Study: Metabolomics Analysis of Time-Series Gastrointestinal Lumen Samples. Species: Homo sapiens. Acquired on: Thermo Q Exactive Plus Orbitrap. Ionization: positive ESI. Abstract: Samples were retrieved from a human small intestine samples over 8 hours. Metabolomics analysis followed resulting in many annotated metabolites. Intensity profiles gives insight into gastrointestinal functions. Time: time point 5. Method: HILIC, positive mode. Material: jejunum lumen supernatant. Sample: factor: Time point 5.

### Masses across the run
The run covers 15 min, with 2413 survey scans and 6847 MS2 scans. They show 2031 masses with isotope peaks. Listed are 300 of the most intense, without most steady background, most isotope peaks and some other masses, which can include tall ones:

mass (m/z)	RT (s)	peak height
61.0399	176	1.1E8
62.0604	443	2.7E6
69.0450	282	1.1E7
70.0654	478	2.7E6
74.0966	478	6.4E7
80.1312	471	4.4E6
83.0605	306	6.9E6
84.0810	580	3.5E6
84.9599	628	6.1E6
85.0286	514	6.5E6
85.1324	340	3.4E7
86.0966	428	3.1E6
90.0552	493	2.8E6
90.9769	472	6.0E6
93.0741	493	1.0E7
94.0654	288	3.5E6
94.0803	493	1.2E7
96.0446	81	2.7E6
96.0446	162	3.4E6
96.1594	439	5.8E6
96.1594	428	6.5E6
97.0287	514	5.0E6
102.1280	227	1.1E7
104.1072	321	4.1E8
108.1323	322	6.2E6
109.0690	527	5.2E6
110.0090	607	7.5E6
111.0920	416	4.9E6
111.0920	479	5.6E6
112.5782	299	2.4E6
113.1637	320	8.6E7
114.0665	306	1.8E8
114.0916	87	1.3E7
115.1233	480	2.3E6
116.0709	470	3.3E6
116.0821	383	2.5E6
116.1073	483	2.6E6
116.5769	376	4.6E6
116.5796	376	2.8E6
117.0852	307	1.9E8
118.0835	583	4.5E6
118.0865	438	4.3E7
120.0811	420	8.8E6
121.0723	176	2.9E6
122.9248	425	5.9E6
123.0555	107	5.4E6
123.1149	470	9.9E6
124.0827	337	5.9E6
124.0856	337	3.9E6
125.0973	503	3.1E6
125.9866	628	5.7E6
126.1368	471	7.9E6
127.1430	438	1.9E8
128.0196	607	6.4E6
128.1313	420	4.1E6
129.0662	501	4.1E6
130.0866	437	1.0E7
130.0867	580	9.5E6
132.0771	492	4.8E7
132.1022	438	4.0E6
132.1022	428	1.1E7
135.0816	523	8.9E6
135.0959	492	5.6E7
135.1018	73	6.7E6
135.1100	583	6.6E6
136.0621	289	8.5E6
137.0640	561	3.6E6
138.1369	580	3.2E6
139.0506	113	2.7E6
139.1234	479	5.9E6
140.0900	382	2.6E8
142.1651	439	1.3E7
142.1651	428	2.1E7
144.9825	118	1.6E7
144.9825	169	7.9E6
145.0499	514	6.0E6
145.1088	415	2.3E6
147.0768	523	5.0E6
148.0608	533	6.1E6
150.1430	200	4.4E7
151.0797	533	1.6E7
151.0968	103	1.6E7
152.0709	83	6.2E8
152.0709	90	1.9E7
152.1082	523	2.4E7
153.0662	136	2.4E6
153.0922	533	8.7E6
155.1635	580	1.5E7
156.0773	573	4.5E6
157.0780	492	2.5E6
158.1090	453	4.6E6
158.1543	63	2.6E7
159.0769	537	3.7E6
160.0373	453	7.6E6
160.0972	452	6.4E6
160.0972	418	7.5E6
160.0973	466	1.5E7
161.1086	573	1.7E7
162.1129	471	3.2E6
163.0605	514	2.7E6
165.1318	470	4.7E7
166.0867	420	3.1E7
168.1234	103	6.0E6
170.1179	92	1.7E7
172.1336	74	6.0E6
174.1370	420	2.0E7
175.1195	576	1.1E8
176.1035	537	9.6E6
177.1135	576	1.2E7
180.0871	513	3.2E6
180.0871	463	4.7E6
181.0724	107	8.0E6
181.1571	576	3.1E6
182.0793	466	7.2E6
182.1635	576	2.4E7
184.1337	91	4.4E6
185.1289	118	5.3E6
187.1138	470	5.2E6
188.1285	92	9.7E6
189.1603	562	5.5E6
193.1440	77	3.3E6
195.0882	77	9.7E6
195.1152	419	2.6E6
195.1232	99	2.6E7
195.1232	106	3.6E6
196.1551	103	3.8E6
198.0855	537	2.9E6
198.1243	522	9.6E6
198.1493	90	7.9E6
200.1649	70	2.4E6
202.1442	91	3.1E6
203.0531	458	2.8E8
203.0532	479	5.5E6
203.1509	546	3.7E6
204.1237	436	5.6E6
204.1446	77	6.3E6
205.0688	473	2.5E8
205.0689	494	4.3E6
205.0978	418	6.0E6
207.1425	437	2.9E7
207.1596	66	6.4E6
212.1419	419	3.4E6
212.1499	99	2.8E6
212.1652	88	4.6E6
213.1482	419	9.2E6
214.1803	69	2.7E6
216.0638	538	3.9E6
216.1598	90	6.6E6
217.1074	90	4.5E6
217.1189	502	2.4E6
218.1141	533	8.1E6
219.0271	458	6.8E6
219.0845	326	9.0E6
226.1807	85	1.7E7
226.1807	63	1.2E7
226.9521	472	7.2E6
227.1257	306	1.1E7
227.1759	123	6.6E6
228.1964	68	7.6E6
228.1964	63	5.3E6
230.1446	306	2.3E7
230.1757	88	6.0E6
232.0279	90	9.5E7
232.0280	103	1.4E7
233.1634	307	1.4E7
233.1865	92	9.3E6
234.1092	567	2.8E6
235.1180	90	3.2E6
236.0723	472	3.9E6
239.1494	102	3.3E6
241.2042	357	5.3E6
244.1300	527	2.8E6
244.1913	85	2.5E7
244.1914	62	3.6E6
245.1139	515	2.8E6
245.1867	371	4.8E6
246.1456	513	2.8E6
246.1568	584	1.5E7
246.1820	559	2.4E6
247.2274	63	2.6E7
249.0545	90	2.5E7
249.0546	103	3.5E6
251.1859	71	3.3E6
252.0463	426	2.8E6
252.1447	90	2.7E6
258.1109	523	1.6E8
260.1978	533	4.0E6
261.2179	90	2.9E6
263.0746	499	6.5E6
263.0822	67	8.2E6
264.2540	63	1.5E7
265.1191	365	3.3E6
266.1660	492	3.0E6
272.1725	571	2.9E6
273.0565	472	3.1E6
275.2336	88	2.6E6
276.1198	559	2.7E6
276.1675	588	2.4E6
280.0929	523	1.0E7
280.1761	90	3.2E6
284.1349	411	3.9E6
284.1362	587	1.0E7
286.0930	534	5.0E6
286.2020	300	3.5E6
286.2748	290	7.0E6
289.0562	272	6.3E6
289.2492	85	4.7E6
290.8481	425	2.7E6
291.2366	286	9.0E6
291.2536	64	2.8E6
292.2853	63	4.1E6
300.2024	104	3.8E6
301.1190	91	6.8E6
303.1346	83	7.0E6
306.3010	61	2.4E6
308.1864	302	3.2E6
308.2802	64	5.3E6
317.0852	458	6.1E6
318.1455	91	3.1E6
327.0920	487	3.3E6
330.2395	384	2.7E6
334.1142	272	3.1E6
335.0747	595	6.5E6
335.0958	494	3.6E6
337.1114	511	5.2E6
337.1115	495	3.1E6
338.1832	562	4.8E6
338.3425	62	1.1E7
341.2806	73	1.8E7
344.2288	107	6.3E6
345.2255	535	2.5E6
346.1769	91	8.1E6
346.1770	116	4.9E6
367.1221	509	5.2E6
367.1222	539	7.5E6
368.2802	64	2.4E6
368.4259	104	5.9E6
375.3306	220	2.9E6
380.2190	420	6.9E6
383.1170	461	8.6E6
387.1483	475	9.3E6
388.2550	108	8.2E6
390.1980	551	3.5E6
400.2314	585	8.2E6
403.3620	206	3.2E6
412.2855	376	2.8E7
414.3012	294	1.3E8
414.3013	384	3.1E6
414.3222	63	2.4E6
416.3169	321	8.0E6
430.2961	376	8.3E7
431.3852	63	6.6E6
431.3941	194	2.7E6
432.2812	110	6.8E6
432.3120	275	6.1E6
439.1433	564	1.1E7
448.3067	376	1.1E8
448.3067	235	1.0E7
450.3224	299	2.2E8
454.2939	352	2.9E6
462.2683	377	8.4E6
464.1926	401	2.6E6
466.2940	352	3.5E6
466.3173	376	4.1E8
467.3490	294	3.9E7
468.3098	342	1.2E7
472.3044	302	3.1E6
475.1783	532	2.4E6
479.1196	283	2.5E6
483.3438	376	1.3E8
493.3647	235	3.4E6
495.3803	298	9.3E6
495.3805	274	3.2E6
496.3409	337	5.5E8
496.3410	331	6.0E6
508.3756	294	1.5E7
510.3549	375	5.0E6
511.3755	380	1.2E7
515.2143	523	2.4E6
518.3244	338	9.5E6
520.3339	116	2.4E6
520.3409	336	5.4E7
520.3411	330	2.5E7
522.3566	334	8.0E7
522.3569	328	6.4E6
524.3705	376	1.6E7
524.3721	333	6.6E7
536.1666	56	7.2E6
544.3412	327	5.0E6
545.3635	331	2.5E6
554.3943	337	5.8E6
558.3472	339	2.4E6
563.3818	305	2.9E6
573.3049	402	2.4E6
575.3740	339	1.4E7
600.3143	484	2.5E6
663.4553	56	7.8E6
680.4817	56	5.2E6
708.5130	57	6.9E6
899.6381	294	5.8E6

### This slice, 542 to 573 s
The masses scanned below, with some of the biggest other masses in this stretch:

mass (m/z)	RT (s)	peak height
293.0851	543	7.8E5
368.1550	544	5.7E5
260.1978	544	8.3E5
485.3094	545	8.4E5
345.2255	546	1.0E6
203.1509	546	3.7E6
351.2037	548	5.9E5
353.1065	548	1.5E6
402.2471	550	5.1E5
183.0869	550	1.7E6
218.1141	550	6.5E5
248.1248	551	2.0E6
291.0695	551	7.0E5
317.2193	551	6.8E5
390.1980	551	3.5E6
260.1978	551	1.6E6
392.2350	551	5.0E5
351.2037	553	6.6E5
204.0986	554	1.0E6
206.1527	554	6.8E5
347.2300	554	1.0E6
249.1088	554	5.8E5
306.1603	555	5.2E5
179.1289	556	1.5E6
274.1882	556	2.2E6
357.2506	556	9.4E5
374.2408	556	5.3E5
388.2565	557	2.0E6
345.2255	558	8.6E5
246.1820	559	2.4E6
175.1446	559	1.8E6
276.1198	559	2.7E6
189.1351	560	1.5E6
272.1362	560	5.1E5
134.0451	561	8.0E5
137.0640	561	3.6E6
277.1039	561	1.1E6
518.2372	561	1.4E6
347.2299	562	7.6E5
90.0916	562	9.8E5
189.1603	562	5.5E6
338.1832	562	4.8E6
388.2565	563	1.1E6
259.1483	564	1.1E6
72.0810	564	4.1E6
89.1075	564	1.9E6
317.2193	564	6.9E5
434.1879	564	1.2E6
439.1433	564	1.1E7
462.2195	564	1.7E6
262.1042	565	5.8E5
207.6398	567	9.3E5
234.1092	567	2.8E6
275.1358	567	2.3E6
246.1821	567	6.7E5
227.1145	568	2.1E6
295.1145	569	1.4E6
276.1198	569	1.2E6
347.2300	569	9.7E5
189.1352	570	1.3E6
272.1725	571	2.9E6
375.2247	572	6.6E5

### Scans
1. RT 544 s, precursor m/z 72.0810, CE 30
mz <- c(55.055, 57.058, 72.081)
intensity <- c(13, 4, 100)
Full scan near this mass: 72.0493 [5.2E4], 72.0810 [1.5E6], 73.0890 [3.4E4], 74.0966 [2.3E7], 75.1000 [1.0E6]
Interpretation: The ion is C4H10N+.
Assigned peaks: 72.081 = C4H10N+ (precursor); 55.055 = C4H7+ (NH3 lost)

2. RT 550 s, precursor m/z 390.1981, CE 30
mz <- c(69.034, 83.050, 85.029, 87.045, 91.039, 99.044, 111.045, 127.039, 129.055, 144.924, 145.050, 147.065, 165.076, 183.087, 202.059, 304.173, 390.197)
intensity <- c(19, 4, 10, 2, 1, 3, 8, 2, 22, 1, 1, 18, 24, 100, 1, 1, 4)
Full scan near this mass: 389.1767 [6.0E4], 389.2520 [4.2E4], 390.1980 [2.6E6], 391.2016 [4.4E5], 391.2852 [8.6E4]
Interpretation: Likely formula C14H28O11 ([M+NH4]+, ion C14H32NO11+).
Assigned peaks: 390.197 = C14H32NO11+ (precursor); 183.087 = C6H15O6+; 165.076 = C6H13O5+; 147.065 = C6H11O4+; 129.055 = C6H9O3+; 111.045 = C6H7O2+; 85.029 = C4H5O2+; 83.050 = C5H7O+; 69.034 = C4H5O+

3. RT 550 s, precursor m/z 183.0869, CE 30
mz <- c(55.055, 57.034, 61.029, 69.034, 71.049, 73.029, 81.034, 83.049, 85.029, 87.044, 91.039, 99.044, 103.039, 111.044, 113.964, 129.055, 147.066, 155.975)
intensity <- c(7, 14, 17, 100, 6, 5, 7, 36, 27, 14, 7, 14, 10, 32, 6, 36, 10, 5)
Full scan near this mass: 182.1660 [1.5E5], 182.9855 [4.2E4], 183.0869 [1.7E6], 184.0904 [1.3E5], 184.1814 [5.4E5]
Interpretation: Elutes with scan 2, whose fragments include this mass, so it may be a piece broken off in the ion source. Without that clue: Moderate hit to Mannitol, OCC(O)C(O)C(O)C(O)CO; C6H14O6 as [M+H]+. The formula is firmer than the structure. Compound class: Organic oxygen compounds > Organooxygen compounds.
Assigned peaks: 147.066 = C6H11O4+ (2 H2O lost); 129.055 = C6H9O3+ (3 H2O lost); 111.044 = C6H7O2+; 103.039 = C4H7O3+; 99.044 = C5H7O2+; 91.039 = C3H7O3+ (C3H8O3 lost); 87.044 = C4H7O2+; 85.029 = C4H5O2+; 83.049 = C5H7O+; 81.034 = C5H5O+; 73.029 = C3H5O2+; 71.049 = C4H7O+; 69.034 = C4H5O+; 61.029 = C2H5O2+; 57.034 = C3H5O+; 55.055 = C4H7+

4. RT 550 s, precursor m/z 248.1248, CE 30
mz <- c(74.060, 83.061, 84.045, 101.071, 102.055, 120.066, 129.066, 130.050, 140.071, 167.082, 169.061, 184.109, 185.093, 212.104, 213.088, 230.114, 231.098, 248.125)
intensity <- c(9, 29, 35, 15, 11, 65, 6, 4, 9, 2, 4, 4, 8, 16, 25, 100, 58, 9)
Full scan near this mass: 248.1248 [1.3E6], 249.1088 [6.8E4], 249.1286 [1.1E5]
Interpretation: [M+H]+ of C9H17N3O5; a weak lead is Glutaminyl-threonine, CC(O)C(NC(=O)C(N)CCC(N)=O)C(=O)O or something close to it. Class: Carboxylic acids and derivatives.
Assigned peaks: 248.125 = C9H18N3O5+ (precursor); 231.098 = C9H15N2O5+ (NH3 lost); 230.114 = C9H16N3O4+ (H2O lost); 213.088 = C9H13N2O4+ (H2O + NH3 lost); 212.104 = C9H14N3O3+ (2 H2O lost); 185.093 = C8H13N2O3+ (CH5NO2 lost); 169.061 = C7H9N2O3+; 140.071 = C7H10NO2+; 130.050 = C5H8NO3+; 129.066 = C5H9N2O2+; 120.066 = C4H10NO3+; 102.055 = C4H8NO2+; 101.071 = C4H9N2O+; 84.045 = C4H6NO+; 83.061 = C4H7N2+; 74.060 = C3H8NO+

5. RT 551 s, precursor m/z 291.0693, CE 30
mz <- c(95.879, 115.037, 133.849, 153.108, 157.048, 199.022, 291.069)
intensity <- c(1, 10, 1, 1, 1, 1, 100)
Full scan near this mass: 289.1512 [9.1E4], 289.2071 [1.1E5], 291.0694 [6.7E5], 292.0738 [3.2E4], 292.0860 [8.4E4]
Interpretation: Likely formula C9H16O9 ([M+Na]+, ion C9H16NaO9+).
Ranked candidates for C9H16O9 [M+Na]+: 0.09 O=C(O)C1OC(OCC(O)CO)C(O)C(O)C1O (in silico); 0.08 O=C(O)C1OC(OC(CO)CO)C(O)C(O)C1O (in silico); 0.83 other
Assigned peaks: 291.069 = C9H16NaO9+ (precursor); 199.022 = C6H8NaO6+ (C3H8O3 lost); 157.048 = C5H10NaO4+; 115.037 = C3H8NaO3+

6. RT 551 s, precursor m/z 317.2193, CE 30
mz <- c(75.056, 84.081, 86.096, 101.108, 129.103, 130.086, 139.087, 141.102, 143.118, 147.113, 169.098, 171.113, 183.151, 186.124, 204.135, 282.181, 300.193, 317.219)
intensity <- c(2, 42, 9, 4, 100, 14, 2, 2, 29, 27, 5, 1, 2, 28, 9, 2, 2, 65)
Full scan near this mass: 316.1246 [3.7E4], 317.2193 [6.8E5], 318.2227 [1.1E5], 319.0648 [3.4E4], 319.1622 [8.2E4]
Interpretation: [M+H]+ of C14H28N4O4; a weak lead is glycylisoleucyllysine, CCC(C)C(NC(=O)CN)C(=O)NC(CCCCN)C(=O)O or something close to it. Class: Polypeptides.
Ranked candidates for C14H28N4O4 [M+H]+: 0.09 glycylisoleucyllysine, CCC(C)C(NC(=O)CN)C(=O)NC(CCCCN)C(=O)O; 0.04 glycylleucyllysine, CC(C)CC(NC(=O)CN)C(=O)NC(CCCCN)C(=O)O; 0.87 other
Assigned peaks: 317.219 = C14H29N4O4+ (precursor); 204.135 = C8H18N3O3+; 186.124 = C8H16N3O2+; 169.098 = C8H13N2O2+; 147.113 = C6H15N2O2+; 143.118 = C7H15N2O+; 130.086 = C6H12NO2+; 129.103 = C6H13N2O+; 101.108 = C5H13N2+; 86.096 = C5H12N+; 84.081 = C5H10N+

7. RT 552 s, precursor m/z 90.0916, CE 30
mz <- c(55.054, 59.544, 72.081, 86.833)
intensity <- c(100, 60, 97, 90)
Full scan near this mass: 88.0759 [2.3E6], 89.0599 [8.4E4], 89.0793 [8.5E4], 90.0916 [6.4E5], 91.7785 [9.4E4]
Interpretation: [M+H]+ of C4H11NO, probably Dimethylethanolamine, CN(C)CCO. Class: Organonitrogen compounds. This scan alone may not settle the call.
Ranked candidates for C4H11NO [M+H]+: 0.75 Dimethylethanolamine, CN(C)CCO; 0.25 other
Assigned peaks: 72.081 = C4H10N+ (H2O lost); 55.054 = C4H7+ (H2O + NH3 lost)

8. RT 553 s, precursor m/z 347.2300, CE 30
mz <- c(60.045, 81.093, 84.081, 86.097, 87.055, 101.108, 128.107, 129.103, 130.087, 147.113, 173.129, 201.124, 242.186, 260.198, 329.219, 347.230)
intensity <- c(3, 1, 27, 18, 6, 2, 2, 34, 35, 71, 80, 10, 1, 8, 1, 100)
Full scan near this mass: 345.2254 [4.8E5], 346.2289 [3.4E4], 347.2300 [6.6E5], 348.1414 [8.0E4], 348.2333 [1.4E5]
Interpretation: [M+H]+ of C15H30N4O5; a weak lead is isoleucylseryllysine, CCC(C)C(N)C(=O)NC(CO)C(=O)NC(CCCCN)C(=O)O or something close to it. Class: Polypeptides.
Assigned peaks: 347.230 = C15H31N4O5+ (precursor); 260.198 = C12H26N3O3+ (C3H5NO2 lost); 201.124 = C9H17N2O3+; 173.129 = C8H17N2O2+; 147.113 = C6H15N2O2+; 130.087 = C6H12NO2+; 129.103 = C6H13N2O+; 87.055 = C3H7N2O+; 86.097 = C5H12N+; 84.081 = C5H10N+; 60.045 = C2H6NO+

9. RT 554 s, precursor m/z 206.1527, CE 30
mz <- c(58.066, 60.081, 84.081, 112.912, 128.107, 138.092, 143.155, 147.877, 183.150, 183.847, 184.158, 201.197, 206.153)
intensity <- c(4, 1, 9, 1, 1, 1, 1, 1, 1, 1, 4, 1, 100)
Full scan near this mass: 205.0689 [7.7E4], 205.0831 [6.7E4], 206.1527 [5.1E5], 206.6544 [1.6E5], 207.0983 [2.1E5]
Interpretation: Low-mass fragments fit 138.092 C8H12NO+, 128.107 C7H14NO+, 84.081 C5H10N+, 60.081 C3H10N+, 58.066 C3H8N+. Formula: undetermined. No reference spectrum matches.

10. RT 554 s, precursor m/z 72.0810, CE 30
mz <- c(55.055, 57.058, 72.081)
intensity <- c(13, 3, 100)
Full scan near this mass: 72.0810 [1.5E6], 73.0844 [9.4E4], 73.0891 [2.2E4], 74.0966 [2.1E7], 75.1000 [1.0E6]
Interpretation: The ion is C4H10N+. Possibly formed in the source.
Assigned peaks: 72.081 = C4H10N+ (precursor); 55.055 = C4H7+ (NH3 lost)

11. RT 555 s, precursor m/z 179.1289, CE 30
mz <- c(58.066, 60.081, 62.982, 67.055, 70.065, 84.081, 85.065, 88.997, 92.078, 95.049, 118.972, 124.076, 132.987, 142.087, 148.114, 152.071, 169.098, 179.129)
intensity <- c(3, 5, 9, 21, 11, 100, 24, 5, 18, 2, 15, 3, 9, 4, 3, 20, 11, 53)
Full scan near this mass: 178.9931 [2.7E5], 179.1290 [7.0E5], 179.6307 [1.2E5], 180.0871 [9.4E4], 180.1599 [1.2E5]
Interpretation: Low-mass fragments fit 84.081 C5H10N+, 70.065 C4H8N+. Formula: undetermined. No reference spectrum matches.

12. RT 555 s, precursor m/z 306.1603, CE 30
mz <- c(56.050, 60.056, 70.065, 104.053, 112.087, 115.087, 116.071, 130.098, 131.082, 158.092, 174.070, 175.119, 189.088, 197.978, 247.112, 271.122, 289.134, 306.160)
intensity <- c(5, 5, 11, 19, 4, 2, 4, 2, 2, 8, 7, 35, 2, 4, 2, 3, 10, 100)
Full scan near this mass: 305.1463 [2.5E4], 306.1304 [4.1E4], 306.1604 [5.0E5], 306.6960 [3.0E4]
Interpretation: [M+H]+ of C11H23N5O3S; a weak lead is methionylarginine, CSCCC(N)C(=O)NC(CCCNC(=N)N)C(=O)O or something close to it. Class: Carboxylic acids and derivatives.
Ranked candidates for C11H23N5O3S [M+H]+: 0.20 methionylarginine, CSCCC(N)C(=O)NC(CCCNC(=N)N)C(=O)O; 0.10 Arginylmethionine, CSCCC(NC(=O)C(N)CCCNC(=N)N)C(=O)O; 0.70 other
Assigned peaks: 306.160 = C11H24N5O3S+ (precursor); 289.134 = C11H21N4O3S+ (NH3 lost); 271.122 = C11H19N4O2S+ (H2O + NH3 lost); 247.112 = C10H19N2O3S+ (CH5N3 lost); 175.119 = C6H15N4O2+; 174.070 = C6H12N3OS+; 158.092 = C6H12N3O2+; 131.082 = C5H11N2O2+; 130.098 = C5H12N3O+; 116.071 = C5H10NO2+; 115.087 = C5H11N2O+; 112.087 = C5H10N3+; 104.053 = C4H10NS+; 70.065 = C4H8N+; 56.050 = C3H6N+

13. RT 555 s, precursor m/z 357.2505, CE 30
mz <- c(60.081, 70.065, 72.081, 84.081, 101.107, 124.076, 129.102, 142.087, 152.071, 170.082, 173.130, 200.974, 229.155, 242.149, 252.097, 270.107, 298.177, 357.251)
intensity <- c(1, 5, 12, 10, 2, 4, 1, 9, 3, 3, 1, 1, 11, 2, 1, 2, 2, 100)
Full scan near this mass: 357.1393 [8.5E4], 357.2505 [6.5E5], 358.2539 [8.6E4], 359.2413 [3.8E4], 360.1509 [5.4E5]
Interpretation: Likely formula C17H32N4O4 ([M+H]+, ion C17H33N4O4+). The call may need more than this one scan.
Assigned peaks: 357.251 = C17H33N4O4+ (precursor); 298.177 = C14H24N3O4+ (C3H9N lost); 229.155 = C11H21N2O3+; 173.130 = C8H17N2O2+; 170.082 = C8H12NO3+; 152.071 = C8H10NO2+; 142.087 = C7H12NO2+; 129.102 = C6H13N2O+; 124.076 = C7H10NO+; 101.107 = C5H13N2+; 84.081 = C5H10N+; 72.081 = C4H10N+; 70.065 = C4H8N+; 60.081 = C3H10N+

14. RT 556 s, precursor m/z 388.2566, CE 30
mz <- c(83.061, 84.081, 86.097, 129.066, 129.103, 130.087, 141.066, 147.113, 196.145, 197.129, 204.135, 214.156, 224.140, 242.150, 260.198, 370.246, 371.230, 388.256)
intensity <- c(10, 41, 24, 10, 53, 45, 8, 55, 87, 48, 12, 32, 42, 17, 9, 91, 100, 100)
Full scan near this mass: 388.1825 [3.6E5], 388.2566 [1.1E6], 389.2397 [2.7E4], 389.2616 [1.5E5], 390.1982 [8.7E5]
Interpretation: Likely formula C17H33N5O5 ([M+H]+, ion C17H34N5O5+). Class: Polypeptides.
Ranked candidates for C17H33N5O5 [M+H]+: 0.21 glutaminylleucyllysine, CC(C)CC(NC(=O)C(N)CCC(N)=O)C(=O)NC(CCCCN)C(=O)O; 0.16 glutaminylisoleucyllysine, CCC(C)C(NC(=O)C(N)CCC(N)=O)C(=O)NC(CCCCN)C(=O)O; 0.63 other
Assigned peaks: 388.256 = C17H34N5O5+ (precursor); 371.230 = C17H31N4O5+ (NH3 lost); 370.246 = C17H32N5O4+ (H2O lost); 260.198 = C12H26N3O3+; 242.150 = C11H20N3O3+; 224.140 = C11H18N3O2+; 214.156 = C10H20N3O2+; 204.135 = C8H18N3O3+; 197.129 = C10H17N2O2+; 196.145 = C10H18N3O+; 147.113 = C6H15N2O2+; 141.066 = C6H9N2O2+; 130.087 = C6H12NO2+; 129.103 = C6H13N2O+; 129.066 = C5H9N2O2+; 86.097 = C5H12N+; 84.081 = C5H10N+; 83.061 = C4H7N2+

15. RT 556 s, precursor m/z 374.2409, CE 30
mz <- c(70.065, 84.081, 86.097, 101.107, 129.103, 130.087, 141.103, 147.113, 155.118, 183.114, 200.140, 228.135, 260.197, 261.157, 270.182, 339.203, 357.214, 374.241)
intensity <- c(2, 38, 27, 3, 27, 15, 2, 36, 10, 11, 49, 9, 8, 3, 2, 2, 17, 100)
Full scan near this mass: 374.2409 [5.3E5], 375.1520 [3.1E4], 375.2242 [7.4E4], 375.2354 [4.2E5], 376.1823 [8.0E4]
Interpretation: [M+H]+ of C16H31N5O5; a weak lead is asparagylleucyllysine, CC(C)CC(NC(=O)C(N)CC(N)=O)C(=O)NC(CCCCN)C(=O)O or something close to it. Class: Polypeptides.
Ranked candidates for C16H31N5O5 [M+H]+: 0.20 asparagylleucyllysine, CC(C)CC(NC(=O)C(N)CC(N)=O)C(=O)NC(CCCCN)C(=O)O; 0.07 asparagylisoleucyllysine, CCC(C)C(NC(=O)C(N)CC(N)=O)C(=O)NC(CCCCN)C(=O)O; 0.73 other
Assigned peaks: 374.241 = C16H32N5O5+ (precursor); 357.214 = C16H29N4O5+ (NH3 lost); 270.182 = C13H24N3O3+; 261.157 = C10H21N4O4+; 260.197 = C12H26N3O3+; 228.135 = C10H18N3O3+; 200.140 = C9H18N3O2+; 183.114 = C9H15N2O2+; 155.118 = C8H15N2O+; 147.113 = C6H15N2O2+; 141.103 = C7H13N2O+; 130.087 = C6H12NO2+; 129.103 = C6H13N2O+; 101.107 = C5H13N2+; 86.097 = C5H12N+; 84.081 = C5H10N+

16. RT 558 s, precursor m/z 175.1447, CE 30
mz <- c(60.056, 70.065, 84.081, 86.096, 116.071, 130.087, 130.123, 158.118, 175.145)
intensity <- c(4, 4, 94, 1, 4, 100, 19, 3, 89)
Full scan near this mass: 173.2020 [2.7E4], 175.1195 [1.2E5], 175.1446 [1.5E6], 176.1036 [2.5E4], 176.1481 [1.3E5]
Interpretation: Likely formula C8H18N2O2 ([M+H]+, ion C8H19N2O2+). Class: Carboxylic acids and derivatives.
Ranked candidates for C8H18N2O2 [M+H]+: 0.38 N6,N6-Dimethyllysine, CN(C)CCCCC(N)C(=O)O; 0.05 2-amino-6-(ethylamino)hexanoic acid, CCNCCCCC(N)C(=O)O; 0.57 other
Assigned peaks: 175.145 = C8H19N2O2+ (precursor); 130.123 = C7H16NO+ (CH3NO lost); 130.087 = C6H12NO2+ (C2H7N lost); 84.081 = C5H10N+ (C3H9NO2 lost); 70.065 = C4H8N+

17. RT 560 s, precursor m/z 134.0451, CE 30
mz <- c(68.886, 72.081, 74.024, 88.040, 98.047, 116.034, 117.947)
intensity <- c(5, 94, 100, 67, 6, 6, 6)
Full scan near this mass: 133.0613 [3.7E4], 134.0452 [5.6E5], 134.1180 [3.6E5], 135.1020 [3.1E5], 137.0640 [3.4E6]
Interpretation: [M+H]+ of C4H7NO4, probably Aspartic acid, NC(CC(=O)O)C(=O)O. Class: Carboxylic acids and derivatives.
Ranked candidates for C4H7NO4 [M+H]+: 0.90 Aspartic acid, NC(CC(=O)O)C(=O)O; 0.10 other
Assigned peaks: 116.034 = C4H6NO3+ (H2O lost); 88.040 = C3H6NO2+ (CH2O2 lost); 74.024 = C2H4NO2+ (C2H4O2 lost)

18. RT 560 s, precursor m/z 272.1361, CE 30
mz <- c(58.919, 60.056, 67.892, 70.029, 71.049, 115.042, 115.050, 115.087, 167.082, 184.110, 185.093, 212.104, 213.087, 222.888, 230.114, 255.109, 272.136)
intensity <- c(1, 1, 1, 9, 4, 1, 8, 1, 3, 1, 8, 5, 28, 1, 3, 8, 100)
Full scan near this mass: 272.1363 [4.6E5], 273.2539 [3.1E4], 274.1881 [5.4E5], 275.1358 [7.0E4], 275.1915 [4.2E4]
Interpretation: Likely formula C10H17N5O4 ([M+H]+, ion C10H18N5O4+). Class: Carboxylic acids and derivatives.
Assigned peaks: 272.136 = C10H18N5O4+ (precursor); 255.109 = C10H15N4O4+ (NH3 lost); 230.114 = C9H16N3O4+ (CH2N2 lost); 213.087 = C9H13N2O4+ (CH5N3 lost); 212.104 = C9H14N3O3+ (CH4N2O lost); 185.093 = C8H13N2O3+ (C2H5N3O lost); 167.082 = C8H11N2O2+; 115.087 = C5H11N2O+; 115.050 = C4H7N2O2+; 71.049 = C4H7O+; 70.029 = C3H4NO+

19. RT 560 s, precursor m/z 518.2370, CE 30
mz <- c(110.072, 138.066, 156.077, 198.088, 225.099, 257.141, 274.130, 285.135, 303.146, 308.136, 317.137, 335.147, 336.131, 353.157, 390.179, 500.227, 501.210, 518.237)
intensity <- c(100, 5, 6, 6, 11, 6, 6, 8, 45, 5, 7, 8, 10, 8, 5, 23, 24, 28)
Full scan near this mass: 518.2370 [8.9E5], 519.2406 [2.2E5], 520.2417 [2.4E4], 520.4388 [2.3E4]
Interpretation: Likely formula C23H31N7O7 ([M+H]+, ion C23H32N7O7+). Class: Polypeptides.
Ranked candidates for C23H31N7O7 [M+H]+: 0.25 NC(=O)CCC(N)C(=O)NC(CO)C(=O)NC(Cc1cnc[nH]1)C(=O)NC(Cc1ccccc1)C(=O)O (in silico); 0.75 other
Assigned peaks: 518.237 = C23H32N7O7+ (precursor); 501.210 = C23H29N6O7+ (NH3 lost); 500.227 = C23H30N7O6+ (H2O lost); 353.157 = C14H21N6O5+; 336.131 = C14H18N5O5+; 335.147 = C14H19N6O4+; 317.137 = C14H17N6O3+; 308.136 = C13H18N5O4+; 303.146 = C15H19N4O3+; 285.135 = C15H17N4O2+; 274.130 = C13H16N5O2+; 257.141 = C14H17N4O+; 225.099 = C9H13N4O3+; 198.088 = C8H12N3O3+; 156.077 = C6H10N3O2+; 138.066 = C6H8N3O+; 110.072 = C5H8N3+

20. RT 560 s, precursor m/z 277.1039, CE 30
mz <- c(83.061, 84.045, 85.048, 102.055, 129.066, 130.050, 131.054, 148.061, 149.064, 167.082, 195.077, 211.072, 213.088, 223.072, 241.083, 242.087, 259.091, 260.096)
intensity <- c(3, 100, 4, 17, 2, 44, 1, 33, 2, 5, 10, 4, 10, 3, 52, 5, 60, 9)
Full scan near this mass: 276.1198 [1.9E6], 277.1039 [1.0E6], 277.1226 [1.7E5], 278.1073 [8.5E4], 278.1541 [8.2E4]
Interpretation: Likely formula C10H16N2O7 ([M+H]+, ion C10H17N2O7+). Class: Carboxylic acids and derivatives.
Ranked candidates for C10H16N2O7 [M+H]+: 0.19 Glu-glu, NC(CCC(=O)O)C(=O)NC(CCC(=O)O)C(=O)O; 0.04 .gamma.-Glutamyl-L-glutamic Acid, NC(CCC(=O)NC(CCC(=O)O)C(=O)O)C(=O)O; 0.77 other
Assigned peaks: 241.083 = C10H13N2O5+ (2 H2O lost); 213.088 = C9H13N2O4+ (CH2O2 + H2O lost); 195.077 = C9H11N2O3+; 167.082 = C8H11N2O2+; 148.061 = C5H10NO4+; 130.050 = C5H8NO3+; 102.055 = C4H8NO2+; 84.045 = C4H6NO+

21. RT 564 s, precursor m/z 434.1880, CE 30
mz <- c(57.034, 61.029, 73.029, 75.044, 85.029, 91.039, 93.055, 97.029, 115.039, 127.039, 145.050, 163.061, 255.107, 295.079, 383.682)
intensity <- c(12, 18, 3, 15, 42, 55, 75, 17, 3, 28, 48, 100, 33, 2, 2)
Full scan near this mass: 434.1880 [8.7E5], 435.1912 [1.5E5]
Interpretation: Likely formula C15H28O13 ([M+NH4]+, ion C15H32NO13+). Class: Glycerolipids.
Ranked candidates for C15H28O13 [M+NH4]+: 0.09 OCC(O)COC1OC(COC2OC(CO)C(O)C(O)C2O)C(O)C(O)C1O; 0.05 OCC1OC(OCC(O)COC2OC(CO)C(O)C(O)C2O)C(O)C(O)C1O; 0.04 2-(D-glucopyranosyloxy)-3-hydroxypropyl D-galactopyranoside, OCC(COC1OC(CO)C(O)C(O)C1O)OC1OC(CO)C(O)C(O)C1O; 0.82 other
Assigned peaks: 255.107 = C9H19O8+; 163.061 = C6H11O5+; 145.050 = C6H9O4+; 127.039 = C6H7O3+; 97.029 = C5H5O2+; 93.055 = C3H9O3+; 91.039 = C3H7O3+; 85.029 = C4H5O2+; 75.044 = C3H7O2+; 61.029 = C2H5O2+; 57.034 = C3H5O+

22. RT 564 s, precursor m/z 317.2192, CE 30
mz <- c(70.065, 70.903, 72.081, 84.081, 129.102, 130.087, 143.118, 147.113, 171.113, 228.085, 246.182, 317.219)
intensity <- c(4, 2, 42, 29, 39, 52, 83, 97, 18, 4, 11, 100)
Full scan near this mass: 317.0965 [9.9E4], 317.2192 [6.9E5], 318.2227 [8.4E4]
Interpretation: [M+H]+ of C14H28N4O4; a weak lead is alanylvalyllysine, CC(N)C(=O)NC(C(=O)NC(CCCCN)C(=O)O)C(C)C or something close to it. Class: Polypeptides.
Ranked candidates for C14H28N4O4 [M+H]+: 0.27 alanylvalyllysine, CC(N)C(=O)NC(C(=O)NC(CCCCN)C(=O)O)C(C)C; 0.73 other
Assigned peaks: 317.219 = C14H29N4O4+ (precursor); 246.182 = C11H24N3O3+ (C3H5NO lost); 171.113 = C8H15N2O2+; 147.113 = C6H15N2O2+; 143.118 = C7H15N2O+; 130.087 = C6H12NO2+; 129.102 = C6H13N2O+; 84.081 = C5H10N+; 72.081 = C4H10N+; 70.065 = C4H8N+

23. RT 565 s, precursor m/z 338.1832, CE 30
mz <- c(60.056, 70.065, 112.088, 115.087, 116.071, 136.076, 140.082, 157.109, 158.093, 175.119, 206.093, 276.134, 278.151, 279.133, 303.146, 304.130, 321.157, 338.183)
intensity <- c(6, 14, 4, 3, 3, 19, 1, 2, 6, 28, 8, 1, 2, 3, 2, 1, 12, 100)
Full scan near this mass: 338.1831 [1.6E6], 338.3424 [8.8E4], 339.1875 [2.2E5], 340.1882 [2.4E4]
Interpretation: Likely Kyotorphin, N=C(N)NCCCC(NC(=O)C(N)Cc1ccc(O)cc1)C(=O)O or a close isomer (C15H23N5O4, [M+H]+). Class: Carboxylic acids and derivatives.
Assigned peaks: 338.183 = C15H24N5O4+ (precursor); 321.157 = C15H21N4O4+ (NH3 lost); 303.146 = C15H19N4O3+ (H2O + NH3 lost); 279.133 = C12H17N5O3+•; 278.151 = C14H20N3O3+ (CH4N2O lost); 206.093 = C10H12N3O2+; 175.119 = C6H15N4O2+; 158.093 = C6H12N3O2+; 157.109 = C6H13N4O+; 140.082 = C6H10N3O+; 136.076 = C8H10NO+; 116.071 = C5H10NO2+; 115.087 = C5H11N2O+; 112.088 = C5H10N3+; 70.065 = C4H8N+

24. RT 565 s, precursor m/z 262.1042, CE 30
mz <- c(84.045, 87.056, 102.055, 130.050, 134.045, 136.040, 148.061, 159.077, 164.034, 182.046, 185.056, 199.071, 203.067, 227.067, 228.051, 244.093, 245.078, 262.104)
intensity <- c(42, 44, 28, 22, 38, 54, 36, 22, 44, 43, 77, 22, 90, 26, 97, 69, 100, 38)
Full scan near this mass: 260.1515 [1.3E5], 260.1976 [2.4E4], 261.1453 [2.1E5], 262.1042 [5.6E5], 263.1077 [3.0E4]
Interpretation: Likely formula C9H15N3O6 ([M+H]+, ion C9H16N3O6+). Class: Carboxylic acids and derivatives.
Ranked candidates for C9H15N3O6 [M+H]+: 0.22 Gln-Asp, NC(=O)CCC(N)C(=O)NC(CC(=O)O)C(=O)O; 0.16 Asn-Glu, NC(=O)CC(N)C(=O)NC(CCC(=O)O)C(=O)O; 0.08 aspartylglutamine, NC(=O)CCC(NC(=O)C(N)CC(=O)O)C(=O)O; 0.03 glu-asn, NC(=O)CC(NC(=O)C(N)CCC(=O)O)C(=O)O; 0.51 other
Assigned peaks: 262.104 = C9H16N3O6+ (precursor); 245.078 = C9H13N2O6+ (NH3 lost); 244.093 = C9H14N3O5+ (H2O lost); 227.067 = C9H11N2O5+ (H2O + NH3 lost); 203.067 = C7H11N2O5+ (C2H5NO lost); 199.071 = C8H11N2O4+ (CH5NO2 lost); 185.056 = C7H9N2O4+ (C2H7NO2 lost); 182.046 = C8H8NO4+; 164.034 = C8H6NO3+; 159.077 = C6H11N2O3+; 148.061 = C5H10NO4+; 136.040 = C7H6NO2+; 134.045 = C4H8NO4+; 130.050 = C5H8NO3+; 102.055 = C4H8NO2+; 87.056 = C3H7N2O+; 84.045 = C4H6NO+

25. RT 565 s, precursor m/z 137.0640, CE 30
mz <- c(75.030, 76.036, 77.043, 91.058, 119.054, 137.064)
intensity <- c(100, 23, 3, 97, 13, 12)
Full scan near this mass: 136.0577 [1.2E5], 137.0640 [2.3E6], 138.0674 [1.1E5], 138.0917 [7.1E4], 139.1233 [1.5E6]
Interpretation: Neutral losses: H2O to 119.054, CH2O2 to 91.058. Formula: undetermined. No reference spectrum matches.

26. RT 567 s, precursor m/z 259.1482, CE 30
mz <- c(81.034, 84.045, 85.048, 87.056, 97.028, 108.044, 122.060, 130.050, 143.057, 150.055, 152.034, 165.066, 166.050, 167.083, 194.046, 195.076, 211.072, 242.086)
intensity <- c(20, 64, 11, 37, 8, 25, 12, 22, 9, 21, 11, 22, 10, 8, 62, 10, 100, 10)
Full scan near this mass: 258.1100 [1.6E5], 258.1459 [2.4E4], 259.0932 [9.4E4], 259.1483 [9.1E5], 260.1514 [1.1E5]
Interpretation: Low-mass fragments fit 87.056 C3H7N2O+, 84.045 C4H6NO+, 81.034 C5H5O+. Formula: undetermined. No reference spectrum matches.

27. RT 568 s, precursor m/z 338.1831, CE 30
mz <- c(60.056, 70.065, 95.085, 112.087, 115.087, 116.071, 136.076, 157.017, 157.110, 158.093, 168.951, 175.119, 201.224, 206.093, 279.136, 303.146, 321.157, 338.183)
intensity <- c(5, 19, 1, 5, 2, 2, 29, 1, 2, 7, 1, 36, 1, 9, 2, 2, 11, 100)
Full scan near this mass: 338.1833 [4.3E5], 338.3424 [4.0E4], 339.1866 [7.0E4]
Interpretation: Likely Kyotorphin, N=C(N)NCCCC(NC(=O)C(N)Cc1ccc(O)cc1)C(=O)O or a close isomer (C15H23N5O4, [M+H]+). Class: Carboxylic acids and derivatives.
Assigned peaks: 338.183 = C15H24N5O4+ (precursor); 321.157 = C15H21N4O4+ (NH3 lost); 303.146 = C15H19N4O3+ (H2O + NH3 lost); 279.136 = C14H19N2O4+ (CH5N3 lost); 206.093 = C10H12N3O2+; 175.119 = C6H15N4O2+; 158.093 = C6H12N3O2+; 157.110 = C6H13N4O+; 136.076 = C8H10NO+; 116.071 = C5H10NO2+; 115.087 = C5H11N2O+; 112.087 = C5H10N3+; 70.065 = C4H8N+

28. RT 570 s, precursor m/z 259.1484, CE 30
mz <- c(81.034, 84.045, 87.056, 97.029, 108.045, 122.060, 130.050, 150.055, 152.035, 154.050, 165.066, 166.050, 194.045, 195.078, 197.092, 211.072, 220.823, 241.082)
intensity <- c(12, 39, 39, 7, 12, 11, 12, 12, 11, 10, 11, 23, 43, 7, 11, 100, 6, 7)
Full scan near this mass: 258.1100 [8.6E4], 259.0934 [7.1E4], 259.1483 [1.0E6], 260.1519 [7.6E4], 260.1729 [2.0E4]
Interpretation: Low-mass fragments fit 97.029 C5H5O2+, 87.056 C3H7N2O+, 84.045 C4H6NO+, 81.034 C5H5O+. Formula: undetermined. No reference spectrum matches.

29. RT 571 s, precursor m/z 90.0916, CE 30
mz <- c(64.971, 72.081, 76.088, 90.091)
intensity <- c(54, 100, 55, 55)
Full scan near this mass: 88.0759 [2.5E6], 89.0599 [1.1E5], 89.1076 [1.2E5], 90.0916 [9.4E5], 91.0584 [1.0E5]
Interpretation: Likely formula C4H11NO ([M+H]+, ion C4H12NO+).

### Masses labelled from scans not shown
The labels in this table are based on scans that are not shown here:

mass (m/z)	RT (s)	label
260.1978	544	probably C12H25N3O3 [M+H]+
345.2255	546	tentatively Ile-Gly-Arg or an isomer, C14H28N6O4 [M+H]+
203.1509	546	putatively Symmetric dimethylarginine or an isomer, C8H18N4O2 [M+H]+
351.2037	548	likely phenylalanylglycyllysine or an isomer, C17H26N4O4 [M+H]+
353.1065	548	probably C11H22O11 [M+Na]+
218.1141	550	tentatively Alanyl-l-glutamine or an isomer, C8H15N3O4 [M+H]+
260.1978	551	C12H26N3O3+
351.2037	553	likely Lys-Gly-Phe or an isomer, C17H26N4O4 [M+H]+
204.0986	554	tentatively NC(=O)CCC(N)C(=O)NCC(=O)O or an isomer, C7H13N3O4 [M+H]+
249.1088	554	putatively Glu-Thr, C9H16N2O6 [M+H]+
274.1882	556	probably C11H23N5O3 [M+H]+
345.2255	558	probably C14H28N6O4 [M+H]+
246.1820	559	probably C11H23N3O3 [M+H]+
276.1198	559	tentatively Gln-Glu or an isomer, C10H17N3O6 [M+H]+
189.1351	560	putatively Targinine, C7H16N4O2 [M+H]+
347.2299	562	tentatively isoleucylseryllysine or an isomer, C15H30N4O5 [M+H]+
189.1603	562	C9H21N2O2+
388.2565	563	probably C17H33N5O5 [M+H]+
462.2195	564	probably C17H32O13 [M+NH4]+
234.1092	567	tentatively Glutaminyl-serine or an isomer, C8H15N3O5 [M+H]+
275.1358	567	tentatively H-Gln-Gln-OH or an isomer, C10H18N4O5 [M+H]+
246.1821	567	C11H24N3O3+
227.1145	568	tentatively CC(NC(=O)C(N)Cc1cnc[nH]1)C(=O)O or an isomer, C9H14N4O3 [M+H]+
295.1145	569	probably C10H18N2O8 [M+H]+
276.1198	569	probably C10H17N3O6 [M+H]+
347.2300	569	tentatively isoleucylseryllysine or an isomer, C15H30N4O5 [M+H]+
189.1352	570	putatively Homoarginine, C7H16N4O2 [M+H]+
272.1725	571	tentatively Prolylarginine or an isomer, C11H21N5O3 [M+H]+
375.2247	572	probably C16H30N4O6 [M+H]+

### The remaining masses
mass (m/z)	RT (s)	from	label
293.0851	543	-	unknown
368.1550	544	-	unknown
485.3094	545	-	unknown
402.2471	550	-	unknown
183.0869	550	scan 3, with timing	tentatively Mannitol or an isomer, C6H14O6 [M+H]+, though it may just be an in-source fragment of the molecule that gives 390.1980 (C14H28O11)
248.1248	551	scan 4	tentatively Glutaminyl-threonine or an isomer, C9H17N3O5 [M+H]+
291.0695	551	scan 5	probably C9H16O9 [M+Na]+
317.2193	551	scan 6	tentatively glycylisoleucyllysine or an isomer, C14H28N4O4 [M+H]+
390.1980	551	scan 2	probably C14H28O11 [M+NH4]+
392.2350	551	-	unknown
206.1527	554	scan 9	unknown
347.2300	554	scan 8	tentatively isoleucylseryllysine or an isomer, C15H30N4O5 [M+H]+
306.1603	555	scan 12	tentatively methionylarginine or an isomer, C11H23N5O3S [M+H]+
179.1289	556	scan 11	unknown
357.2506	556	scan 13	probably C17H32N4O4 [M+H]+
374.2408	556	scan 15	tentatively asparagylleucyllysine or an isomer, C16H31N5O5 [M+H]+
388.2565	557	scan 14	probably C17H33N5O5 [M+H]+
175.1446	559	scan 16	probably C8H18N2O2 [M+H]+
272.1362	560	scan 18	probably C10H17N5O4 [M+H]+
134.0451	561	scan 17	likely Aspartic acid, C4H7NO4 [M+H]+
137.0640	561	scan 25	unknown
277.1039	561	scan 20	probably C10H16N2O7 [M+H]+
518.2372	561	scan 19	probably C23H31N7O7 [M+H]+
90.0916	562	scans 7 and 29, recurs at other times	likely Dimethylethanolamine, C4H11NO [M+H]+ (perhaps background, or a peak's tail)
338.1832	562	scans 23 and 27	likely Kyotorphin or an isomer, C15H23N5O4 [M+H]+
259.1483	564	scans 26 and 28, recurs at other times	unknown (perhaps background, or a peak's tail)
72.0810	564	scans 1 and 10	C4H10N+
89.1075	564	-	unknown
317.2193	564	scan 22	tentatively alanylvalyllysine or an isomer, C14H28N4O4 [M+H]+
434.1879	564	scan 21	probably C15H28O13 [M+NH4]+
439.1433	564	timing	probably [M+Na]+ of the molecule that gives 434.1879 (C15H28O13)
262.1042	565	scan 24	probably C9H15N3O6 [M+H]+
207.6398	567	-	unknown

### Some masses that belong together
- At 564 s, 2 masses probably come from one molecule, C15H28O13: 434.1879 [M+NH4]+ and 439.1433 [M+Na]+.